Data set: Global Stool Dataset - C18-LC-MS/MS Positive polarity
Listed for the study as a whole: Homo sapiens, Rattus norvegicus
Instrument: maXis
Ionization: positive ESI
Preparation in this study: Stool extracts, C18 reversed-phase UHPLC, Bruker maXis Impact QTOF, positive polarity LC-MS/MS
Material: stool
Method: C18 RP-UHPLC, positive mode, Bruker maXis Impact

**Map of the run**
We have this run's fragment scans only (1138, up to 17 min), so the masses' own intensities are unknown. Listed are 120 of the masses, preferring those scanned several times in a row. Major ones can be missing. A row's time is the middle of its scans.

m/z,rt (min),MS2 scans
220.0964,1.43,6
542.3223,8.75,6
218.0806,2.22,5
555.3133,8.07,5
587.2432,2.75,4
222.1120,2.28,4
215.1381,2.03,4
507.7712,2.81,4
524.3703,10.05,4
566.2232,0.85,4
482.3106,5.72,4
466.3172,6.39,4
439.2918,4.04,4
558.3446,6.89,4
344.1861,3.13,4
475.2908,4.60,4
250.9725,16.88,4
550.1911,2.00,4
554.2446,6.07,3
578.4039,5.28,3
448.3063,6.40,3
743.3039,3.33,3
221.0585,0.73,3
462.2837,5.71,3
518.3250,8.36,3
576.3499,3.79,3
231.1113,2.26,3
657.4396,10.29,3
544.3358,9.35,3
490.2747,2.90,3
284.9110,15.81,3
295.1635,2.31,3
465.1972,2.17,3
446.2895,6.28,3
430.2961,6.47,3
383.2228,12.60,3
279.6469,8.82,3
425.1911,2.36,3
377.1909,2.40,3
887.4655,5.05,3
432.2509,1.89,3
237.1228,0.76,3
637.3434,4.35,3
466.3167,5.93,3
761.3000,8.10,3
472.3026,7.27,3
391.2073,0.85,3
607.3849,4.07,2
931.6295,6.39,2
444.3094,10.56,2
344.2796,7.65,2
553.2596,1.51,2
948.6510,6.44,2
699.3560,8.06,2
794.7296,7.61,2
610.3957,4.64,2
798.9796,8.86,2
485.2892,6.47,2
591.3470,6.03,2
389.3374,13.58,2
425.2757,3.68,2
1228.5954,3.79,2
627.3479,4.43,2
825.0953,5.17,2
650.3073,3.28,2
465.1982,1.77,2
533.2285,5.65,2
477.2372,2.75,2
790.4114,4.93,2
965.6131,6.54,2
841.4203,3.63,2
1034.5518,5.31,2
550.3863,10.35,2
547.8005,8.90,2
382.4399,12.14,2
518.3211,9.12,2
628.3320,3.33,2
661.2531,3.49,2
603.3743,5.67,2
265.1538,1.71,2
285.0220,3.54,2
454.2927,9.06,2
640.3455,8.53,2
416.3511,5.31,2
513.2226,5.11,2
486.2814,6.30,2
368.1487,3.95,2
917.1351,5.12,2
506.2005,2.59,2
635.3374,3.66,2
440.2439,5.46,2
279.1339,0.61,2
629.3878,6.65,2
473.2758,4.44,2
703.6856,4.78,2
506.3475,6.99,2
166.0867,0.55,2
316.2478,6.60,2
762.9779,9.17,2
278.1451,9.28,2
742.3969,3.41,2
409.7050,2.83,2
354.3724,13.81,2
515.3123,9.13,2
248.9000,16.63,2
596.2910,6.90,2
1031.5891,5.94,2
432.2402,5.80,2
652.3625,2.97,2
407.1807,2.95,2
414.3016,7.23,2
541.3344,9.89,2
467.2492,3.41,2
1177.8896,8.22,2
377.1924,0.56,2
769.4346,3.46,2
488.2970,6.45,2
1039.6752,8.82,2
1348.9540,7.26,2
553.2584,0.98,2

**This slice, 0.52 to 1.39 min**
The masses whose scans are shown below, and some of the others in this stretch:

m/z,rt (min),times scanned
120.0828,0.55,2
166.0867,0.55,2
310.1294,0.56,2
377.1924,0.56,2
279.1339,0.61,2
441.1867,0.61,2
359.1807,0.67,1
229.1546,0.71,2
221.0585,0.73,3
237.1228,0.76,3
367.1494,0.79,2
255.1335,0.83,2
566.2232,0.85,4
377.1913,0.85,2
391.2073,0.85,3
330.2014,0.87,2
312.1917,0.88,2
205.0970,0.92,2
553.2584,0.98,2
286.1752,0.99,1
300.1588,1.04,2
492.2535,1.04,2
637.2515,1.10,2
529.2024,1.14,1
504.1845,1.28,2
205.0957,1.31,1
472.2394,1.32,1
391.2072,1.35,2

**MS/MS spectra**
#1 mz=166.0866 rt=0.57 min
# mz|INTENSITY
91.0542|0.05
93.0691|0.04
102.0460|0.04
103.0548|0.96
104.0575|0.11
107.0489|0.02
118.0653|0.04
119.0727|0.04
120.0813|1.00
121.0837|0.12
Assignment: Composition C9H12NO2+; not identified further. Likely class: Carboxylic acids and derivatives.
Fragment ions:
  120.0813: C8H10N+ loss of CH2O2
  103.0548: C8H7+ loss of CH5NO2
  91.0542: C7H7+ loss of C2H5NO2

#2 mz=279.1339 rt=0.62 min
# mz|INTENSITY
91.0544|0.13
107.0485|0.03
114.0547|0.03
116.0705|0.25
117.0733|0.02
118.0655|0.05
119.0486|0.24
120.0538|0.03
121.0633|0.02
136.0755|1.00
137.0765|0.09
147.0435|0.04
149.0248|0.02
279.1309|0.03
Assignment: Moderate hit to tyrosyl-proline, NC(Cc1ccc(O)cc1)C(=O)N1CCCC1C(=O)O; C14H18N2O4 as [M+H]+. The formula is firmer than the structure. Class: Carboxylic acids and derivatives.
Fragment ions:
  279.1309: C14H19N2O4+ (precursor)
  147.0435: C9H7O2+
  136.0755: C8H10NO+
  121.0633: C8H9O+
  119.0486: C8H7O+
  118.0655: C8H8N+
  116.0705: C5H10NO2+
  114.0547: C5H8NO2+
  91.0544: C7H7+

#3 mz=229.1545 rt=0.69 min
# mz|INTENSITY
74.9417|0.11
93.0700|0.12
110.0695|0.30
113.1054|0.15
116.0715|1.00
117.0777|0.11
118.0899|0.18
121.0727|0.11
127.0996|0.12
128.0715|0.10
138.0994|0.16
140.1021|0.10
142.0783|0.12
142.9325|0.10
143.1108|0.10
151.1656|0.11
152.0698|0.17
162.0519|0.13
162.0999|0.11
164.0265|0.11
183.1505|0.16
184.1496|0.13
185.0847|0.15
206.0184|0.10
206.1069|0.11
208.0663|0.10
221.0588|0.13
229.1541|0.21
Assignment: Ion formula probably C11H21N2O3+. This scan alone may not settle the call.

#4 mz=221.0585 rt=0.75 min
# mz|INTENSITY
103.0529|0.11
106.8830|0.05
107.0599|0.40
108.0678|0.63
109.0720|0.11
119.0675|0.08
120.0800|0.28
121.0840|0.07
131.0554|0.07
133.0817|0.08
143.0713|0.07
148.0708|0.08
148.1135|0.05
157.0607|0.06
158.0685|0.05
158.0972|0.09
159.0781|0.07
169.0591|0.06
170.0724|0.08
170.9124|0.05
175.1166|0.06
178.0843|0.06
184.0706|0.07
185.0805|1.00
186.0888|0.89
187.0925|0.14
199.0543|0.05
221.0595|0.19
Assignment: Ion C10H10ClN4+, likely [M+H]+ of C10H9ClN4; structure open.
Candidates for C10H9ClN4 [M+H]+, with the chance of each:
  4-N-(6-chloropyridazin-3-yl)benzene-1,4-diamine, Nc1ccc(Nc2ccc(Cl)nn2)cc1: 0.22
  something else: 0.78
Fragment ions:
  221.0595: C10H10ClN4+ (precursor)
  186.0888: C10H10N4+•
  185.0805: C10H9N4+ loss of HCl
  120.0800: C8H10N+
  108.0678: C6H8N2+•
  107.0599: C6H7N2+
  103.0529: C8H7+

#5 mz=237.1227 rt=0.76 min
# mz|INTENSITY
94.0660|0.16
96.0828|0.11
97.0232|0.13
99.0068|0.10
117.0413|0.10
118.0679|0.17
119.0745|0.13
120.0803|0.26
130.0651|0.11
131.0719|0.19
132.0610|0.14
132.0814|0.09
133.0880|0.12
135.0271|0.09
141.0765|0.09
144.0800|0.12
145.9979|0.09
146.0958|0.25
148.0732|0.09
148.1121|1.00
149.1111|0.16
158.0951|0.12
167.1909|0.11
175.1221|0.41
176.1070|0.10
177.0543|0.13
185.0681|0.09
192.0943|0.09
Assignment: Ion formula probably C12H17N2O3+.
Fragment ions:
  177.0543: C10H9O3+ loss of C2H8N2
  176.1070: C11H14NO+ loss of CH3NO2
  175.1221: C11H15N2+ loss of CH2O3
  158.0951: C11H12N+ loss of CH5NO3
  148.1121: C10H14N+ loss of C2H3NO3
  146.0958: C10H12N+ loss of C2H5NO3
  144.0800: C10H10N+ loss of C2H7NO3
  132.0814: C9H10N+
  131.0719: C9H9N+•
  130.0651: C9H8N+
  120.0803: C8H10N+
  99.0068: C4H3O3+
  94.0660: C6H8N+

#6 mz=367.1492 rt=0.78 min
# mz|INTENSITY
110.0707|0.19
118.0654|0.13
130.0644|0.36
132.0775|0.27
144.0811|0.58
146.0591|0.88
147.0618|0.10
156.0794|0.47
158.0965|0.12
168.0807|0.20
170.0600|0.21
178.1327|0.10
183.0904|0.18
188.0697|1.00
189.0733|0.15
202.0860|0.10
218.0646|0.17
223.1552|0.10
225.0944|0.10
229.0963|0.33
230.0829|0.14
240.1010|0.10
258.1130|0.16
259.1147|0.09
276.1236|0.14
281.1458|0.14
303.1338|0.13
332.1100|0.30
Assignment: Level 3: C17H22N2O7 | [M+H]+ | 1-beta-D-Glucopyranosyl-L-tryptophan or isomer | NC(Cc1cn(C2OC(CO)C(O)C(O)C2O)c2ccccc12)C(=O)O.
Fragment ions:
  332.1100: C17H18NO6+ loss of H2O + NH3
  303.1338: C16H19N2O4+ loss of CH2O2 + H2O
  276.1236: C15H18NO4+ loss of C2H5NO3
  258.1130: C15H16NO3+
  240.1010: C15H14NO2+
  230.0829: C16H10N2+•
  229.0963: C13H13N2O2+
  218.0646: C8H12NO6+
  202.0860: C12H12NO2+
  188.0697: C11H10NO2+
  183.0904: C12H11N2+
  170.0600: C11H8NO+
  168.0807: C12H10N+
  158.0965: C11H12N+
  156.0794: C11H10N+
  146.0591: C9H8NO+
  144.0811: C10H10N+
  130.0644: C9H8N+
  118.0654: C8H8N+

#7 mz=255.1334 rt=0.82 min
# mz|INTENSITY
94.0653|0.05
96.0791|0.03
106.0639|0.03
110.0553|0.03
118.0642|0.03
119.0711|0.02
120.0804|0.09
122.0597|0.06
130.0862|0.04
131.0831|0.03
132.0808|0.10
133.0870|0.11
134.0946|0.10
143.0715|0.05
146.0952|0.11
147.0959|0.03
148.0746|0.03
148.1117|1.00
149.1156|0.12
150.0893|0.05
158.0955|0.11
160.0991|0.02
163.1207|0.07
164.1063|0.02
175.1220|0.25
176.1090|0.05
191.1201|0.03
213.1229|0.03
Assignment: Ion C12H19N2O4+, likely [M+H]+ of C12H18N2O4; structure open.
Fragment ions:
  175.1220: C11H15N2+ loss of CH4O4
  158.0955: C11H12N+
  148.1117: C10H14N+
  146.0952: C10H12N+
  132.0808: C9H10N+
  122.0597: C7H8NO+
  120.0804: C8H10N+
  94.0653: C6H8N+

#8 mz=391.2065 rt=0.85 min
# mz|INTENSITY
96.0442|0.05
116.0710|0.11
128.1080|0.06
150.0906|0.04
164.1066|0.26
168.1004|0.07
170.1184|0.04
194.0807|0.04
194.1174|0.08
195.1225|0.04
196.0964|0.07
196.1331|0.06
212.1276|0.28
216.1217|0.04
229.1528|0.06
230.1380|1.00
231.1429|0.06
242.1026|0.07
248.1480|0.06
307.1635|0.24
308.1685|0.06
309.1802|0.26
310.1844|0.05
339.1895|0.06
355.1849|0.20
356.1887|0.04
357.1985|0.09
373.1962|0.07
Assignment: Ion C17H31N2O8+, likely [M+H]+ of C17H30N2O8; structure open. Likely class: Carboxylic acids and derivatives.
Candidates for C17H30N2O8 [M+H]+, with the chance of each:
  CC(C)CC(NCC(=O)C(O)C(O)C(O)CO)C(=O)N1CCCC1C(=O)O (in silico): 0.17
  CCC(C)C(NCC(=O)C(O)C(O)C(O)CO)C(=O)N1CCCC1C(=O)O (in silico): 0.03
  something else: 0.80
Fragment ions:
  373.1962: C17H29N2O7+ loss of H2O
  355.1849: C17H27N2O6+ loss of 2 H2O
  309.1802: C16H25N2O4+
  307.1635: C16H23N2O4+
  248.1480: C11H22NO5+
  242.1026: C11H16NO5+
  230.1380: C11H20NO4+
  229.1528: C11H21N2O3+
  216.1217: C10H18NO4+
  212.1276: C11H18NO3+
  196.1331: C11H18NO2+
  196.0964: C10H14NO3+
  194.1174: C11H16NO2+
  194.0807: C10H12NO3+
  170.1184: C9H16NO2+
  168.1004: C9H14NO2+
  164.1066: C10H14NO+
  150.0906: C9H12NO+
  116.0710: C5H10NO2+
  96.0442: C5H6NO+

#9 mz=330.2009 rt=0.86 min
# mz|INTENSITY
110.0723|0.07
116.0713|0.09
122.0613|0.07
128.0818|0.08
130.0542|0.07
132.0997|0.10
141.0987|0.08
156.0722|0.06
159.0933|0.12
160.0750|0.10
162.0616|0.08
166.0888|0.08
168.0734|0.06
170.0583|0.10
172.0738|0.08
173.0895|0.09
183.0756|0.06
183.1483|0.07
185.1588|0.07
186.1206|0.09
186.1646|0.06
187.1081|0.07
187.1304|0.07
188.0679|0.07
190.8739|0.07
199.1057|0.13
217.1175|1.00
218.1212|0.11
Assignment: Ion formula probably C15H28N3O5+. Another ion of the same compound would help confirm this.
Fragment ions:
  217.1175: C9H17N2O4+
  187.1081: C8H15N2O3+
  183.1483: C10H19N2O+
  183.0756: C8H11N2O3+
  160.0750: C10H10NO+
  128.0818: C5H10N3O+
  116.0713: C5H10NO2+

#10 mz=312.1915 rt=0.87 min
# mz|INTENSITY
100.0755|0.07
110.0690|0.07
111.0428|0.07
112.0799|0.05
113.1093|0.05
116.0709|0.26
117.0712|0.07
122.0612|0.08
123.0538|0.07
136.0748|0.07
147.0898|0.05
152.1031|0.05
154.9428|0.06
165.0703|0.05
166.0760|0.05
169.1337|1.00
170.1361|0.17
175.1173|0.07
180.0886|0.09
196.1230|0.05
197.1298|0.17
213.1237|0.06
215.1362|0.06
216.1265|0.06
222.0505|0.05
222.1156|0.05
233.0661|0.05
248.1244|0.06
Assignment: Ion formula probably C15H26N3O4+.
Candidates for C15H25N3O4 [M+H]+, with the chance of each:
  Pro-Val-Pro, CC(C)C(NC(=O)C1CCCN1)C(=O)N1CCCC1C(=O)O: 0.22
  Val-pro-pro, CC(C)C(N)C(=O)N1CCCC1C(=O)N1CCCC1C(=O)O: 0.06
  something else: 0.72
Fragment ions:
  213.1237: C10H17N2O3+ loss of C5H9NO
  169.1337: C9H17N2O+
  165.0703: C13H9+
  152.1031: C4H14N3O3+
  136.0748: C8H10NO+
  116.0709: C5H10NO2+
  100.0755: C5H10NO+

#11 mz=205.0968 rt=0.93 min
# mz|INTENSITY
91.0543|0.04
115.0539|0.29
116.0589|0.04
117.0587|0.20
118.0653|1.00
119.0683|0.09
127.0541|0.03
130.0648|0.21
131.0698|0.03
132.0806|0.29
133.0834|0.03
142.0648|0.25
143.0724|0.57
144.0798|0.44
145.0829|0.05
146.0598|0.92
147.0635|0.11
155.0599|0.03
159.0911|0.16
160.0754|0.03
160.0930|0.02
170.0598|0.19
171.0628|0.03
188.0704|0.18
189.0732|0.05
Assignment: C11H12N2O2, seen as [M+H]+. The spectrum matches Tryptophan, NC(Cc1c[nH]c2ccccc12)C(=O)O (MSI level 2). Stereochemistry is not determined.
Fragment ions:
  188.0704: C11H10NO2+ loss of NH3
  170.0598: C11H8NO+ loss of H2O + NH3
  159.0911: C10H11N2+ tryptophan immonium
  146.0598: C9H8NO+ loss of C2H5NO
  144.0798: C10H10N+ loss of CH3NO2
  143.0724: C10H9N+•
  142.0648: C10H8N+ loss of CH5NO2
  132.0806: C9H10N+ (*Cc1c[nH]c2ccccc12)
  130.0648: C9H8N+ indolylmethyl (quinolinium)
  127.0541: C10H7+ loss of CH6N2O2
  118.0653: C8H8N+ (*c1c[nH]c2ccccc12)
  115.0539: C9H7+ loss of C2H6N2O2
  91.0543: C7H7+

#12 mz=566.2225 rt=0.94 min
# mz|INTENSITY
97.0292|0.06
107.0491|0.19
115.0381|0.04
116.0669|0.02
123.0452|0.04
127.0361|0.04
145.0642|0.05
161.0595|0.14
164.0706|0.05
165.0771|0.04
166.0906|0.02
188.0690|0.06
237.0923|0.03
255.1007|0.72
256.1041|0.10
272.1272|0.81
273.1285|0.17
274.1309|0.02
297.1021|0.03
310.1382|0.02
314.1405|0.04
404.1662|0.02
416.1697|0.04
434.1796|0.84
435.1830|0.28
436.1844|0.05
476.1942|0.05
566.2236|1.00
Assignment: Ion C27H36NO12+, likely [M+H]+ of C27H35NO12; structure open. Likely class: Isoquinolines and derivatives.
Fragment ions:
  566.2236: C27H36NO12+ (precursor)
  434.1796: C22H28NO8+
  416.1697: C22H26NO7+
  272.1272: C16H18NO3+
  255.1007: C16H15O3+
  188.0690: C11H10NO2+
  164.0706: C9H10NO2+
  161.0595: C10H9O2+
  145.0642: C10H9O+
  115.0381: C5H7O3+
  107.0491: C7H7O+
  97.0292: C5H5O2+

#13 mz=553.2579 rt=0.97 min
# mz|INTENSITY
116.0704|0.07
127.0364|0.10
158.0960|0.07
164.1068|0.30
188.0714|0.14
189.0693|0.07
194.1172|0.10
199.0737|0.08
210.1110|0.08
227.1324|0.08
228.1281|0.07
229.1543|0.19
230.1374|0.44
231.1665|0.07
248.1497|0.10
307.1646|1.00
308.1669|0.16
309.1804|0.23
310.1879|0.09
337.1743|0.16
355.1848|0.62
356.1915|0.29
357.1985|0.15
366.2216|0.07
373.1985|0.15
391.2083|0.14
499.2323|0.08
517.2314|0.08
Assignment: Mass differences fit C12H20O10 to 229.1543. Fragments with one fitting formula: 158.0960 C11H12N+, 116.0704 C5H10NO2+.

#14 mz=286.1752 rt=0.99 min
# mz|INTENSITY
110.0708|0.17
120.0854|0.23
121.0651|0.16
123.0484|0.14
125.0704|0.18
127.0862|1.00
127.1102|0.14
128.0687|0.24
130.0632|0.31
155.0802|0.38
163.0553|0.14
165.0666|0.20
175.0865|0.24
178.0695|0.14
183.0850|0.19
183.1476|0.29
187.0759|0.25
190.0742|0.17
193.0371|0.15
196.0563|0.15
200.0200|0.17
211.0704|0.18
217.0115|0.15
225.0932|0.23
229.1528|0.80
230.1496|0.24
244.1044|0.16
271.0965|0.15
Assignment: Tentative formulas, best first: C13H24N3O4+ 0.13. Fragments with one fitting formula: 121.0651 C8H9O+.

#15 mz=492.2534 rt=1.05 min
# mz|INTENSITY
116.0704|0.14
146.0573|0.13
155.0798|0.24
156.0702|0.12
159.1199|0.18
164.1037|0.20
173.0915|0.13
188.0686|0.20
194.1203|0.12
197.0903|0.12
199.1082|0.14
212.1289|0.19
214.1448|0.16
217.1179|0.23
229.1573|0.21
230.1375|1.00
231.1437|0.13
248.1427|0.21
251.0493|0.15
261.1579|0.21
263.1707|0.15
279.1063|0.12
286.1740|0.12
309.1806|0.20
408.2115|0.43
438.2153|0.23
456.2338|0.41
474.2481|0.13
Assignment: Mass differences fit 2 H2O to 456.2338. Fragments with one fitting formula: 116.0704 C5H10NO2+.

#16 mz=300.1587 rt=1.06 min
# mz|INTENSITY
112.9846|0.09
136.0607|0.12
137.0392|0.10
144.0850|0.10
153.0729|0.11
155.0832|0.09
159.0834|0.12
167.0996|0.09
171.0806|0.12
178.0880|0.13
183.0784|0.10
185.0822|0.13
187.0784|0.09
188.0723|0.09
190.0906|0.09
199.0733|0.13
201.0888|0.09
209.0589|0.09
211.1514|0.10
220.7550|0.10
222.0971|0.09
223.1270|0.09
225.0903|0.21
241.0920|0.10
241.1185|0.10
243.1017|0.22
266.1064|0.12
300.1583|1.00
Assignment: Ion formula probably C18H22NO3+.

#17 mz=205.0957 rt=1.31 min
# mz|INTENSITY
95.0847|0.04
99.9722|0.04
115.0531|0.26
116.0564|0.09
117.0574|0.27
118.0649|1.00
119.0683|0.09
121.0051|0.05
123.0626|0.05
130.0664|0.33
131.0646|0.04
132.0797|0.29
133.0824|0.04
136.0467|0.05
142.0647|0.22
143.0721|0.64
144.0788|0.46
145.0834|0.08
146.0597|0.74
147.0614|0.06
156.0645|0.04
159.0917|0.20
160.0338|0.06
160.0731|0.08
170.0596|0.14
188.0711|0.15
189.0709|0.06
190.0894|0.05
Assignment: C11H12N2O2, [M+H]+: Tryptophan or an isomer (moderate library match). NC(Cc1c[nH]c2ccccc12)C(=O)O. Class: Organoheterocyclic compounds > Indoles and derivatives.
Fragment ions:
  188.0711: C11H10NO2+ loss of NH3
  170.0596: C11H8NO+ loss of H2O + NH3
  159.0917: C10H11N2+ loss of CH2O2
  146.0597: C9H8NO+ loss of C2H5NO
  143.0721: C10H9N+•
  142.0647: C10H8N+ loss of CH5NO2
  132.0797: C9H10N+ loss of C2H3NO2
  118.0649: C8H8N+ loss of C3H5NO2
  117.0574: C8H7N+•
  115.0531: C9H7+ loss of C2H6N2O2

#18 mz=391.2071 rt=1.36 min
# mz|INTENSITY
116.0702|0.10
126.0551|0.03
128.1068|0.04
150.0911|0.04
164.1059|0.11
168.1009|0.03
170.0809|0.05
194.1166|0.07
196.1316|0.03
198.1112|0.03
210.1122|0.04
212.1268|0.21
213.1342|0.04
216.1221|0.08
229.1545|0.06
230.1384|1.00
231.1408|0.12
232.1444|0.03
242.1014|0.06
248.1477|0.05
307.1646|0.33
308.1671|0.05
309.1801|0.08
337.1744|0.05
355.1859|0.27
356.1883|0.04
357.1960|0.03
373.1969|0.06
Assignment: Ion C17H31N2O8+, likely [M+H]+ of C17H30N2O8; structure open. Likely class: Carboxylic acids and derivatives.
Candidates for C17H30N2O8 [M+H]+, with the chance of each:
  CC(C)CC(NCC(=O)C(O)C(O)C(O)CO)C(=O)N1CCCC1C(=O)O (in silico): 0.17
  CCC(C)C(NCC(=O)C(O)C(O)C(O)CO)C(=O)N1CCCC1C(=O)O (in silico): 0.03
  something else: 0.80
Fragment ions:
  373.1969: C17H29N2O7+ loss of H2O
  355.1859: C17H27N2O6+ loss of 2 H2O
  337.1744: C17H25N2O5+ loss of 3 H2O
  309.1801: C16H25N2O4+
  307.1646: C16H23N2O4+
  248.1477: C11H22NO5+
  242.1014: C11H16NO5+
  230.1384: C11H20NO4+
  229.1545: C11H21N2O3+
  216.1221: C10H18NO4+
  212.1268: C11H18NO3+
  194.1166: C11H16NO2+
  170.0809: C8H12NO3+
  164.1059: C10H14NO+
  150.0911: C9H12NO+
  128.1068: C7H14NO+
  116.0702: C5H10NO2+

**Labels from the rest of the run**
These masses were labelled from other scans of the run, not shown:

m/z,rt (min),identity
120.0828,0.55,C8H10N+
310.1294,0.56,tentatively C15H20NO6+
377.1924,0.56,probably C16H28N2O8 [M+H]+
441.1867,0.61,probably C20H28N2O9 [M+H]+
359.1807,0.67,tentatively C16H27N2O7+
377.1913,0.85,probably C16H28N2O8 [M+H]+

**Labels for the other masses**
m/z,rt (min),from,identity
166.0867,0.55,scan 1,C9H12NO2+
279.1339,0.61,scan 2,"tentatively tyrosyl-proline or an isomer, C14H18N2O4 [M+H]+"
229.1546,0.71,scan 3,tentatively C11H21N2O3+
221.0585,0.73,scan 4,probably C10H9ClN4 [M+H]+
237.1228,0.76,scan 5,tentatively C12H17N2O3+
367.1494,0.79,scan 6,"tentatively 1-beta-D-Glucopyranosyl-L-tryptophan or an isomer, C17H22N2O7 [M+H]+"
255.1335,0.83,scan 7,probably C12H18N2O4 [M+H]+
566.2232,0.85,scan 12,probably C27H35NO12 [M+H]+
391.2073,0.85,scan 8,probably C17H30N2O8 [M+H]+
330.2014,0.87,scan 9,tentatively C15H28N3O5+
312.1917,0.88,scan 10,tentatively C15H26N3O4+
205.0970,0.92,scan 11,"putatively Tryptophan, C11H12N2O2 [M+H]+"
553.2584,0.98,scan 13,unknown
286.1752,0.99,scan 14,unknown
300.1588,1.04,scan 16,tentatively C18H22NO3+
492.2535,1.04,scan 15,unknown
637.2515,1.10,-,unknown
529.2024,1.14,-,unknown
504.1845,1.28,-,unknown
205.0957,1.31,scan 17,"tentatively Tryptophan or an isomer, C11H12N2O2 [M+H]+"
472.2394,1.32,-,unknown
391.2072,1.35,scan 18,probably C17H30N2O8 [M+H]+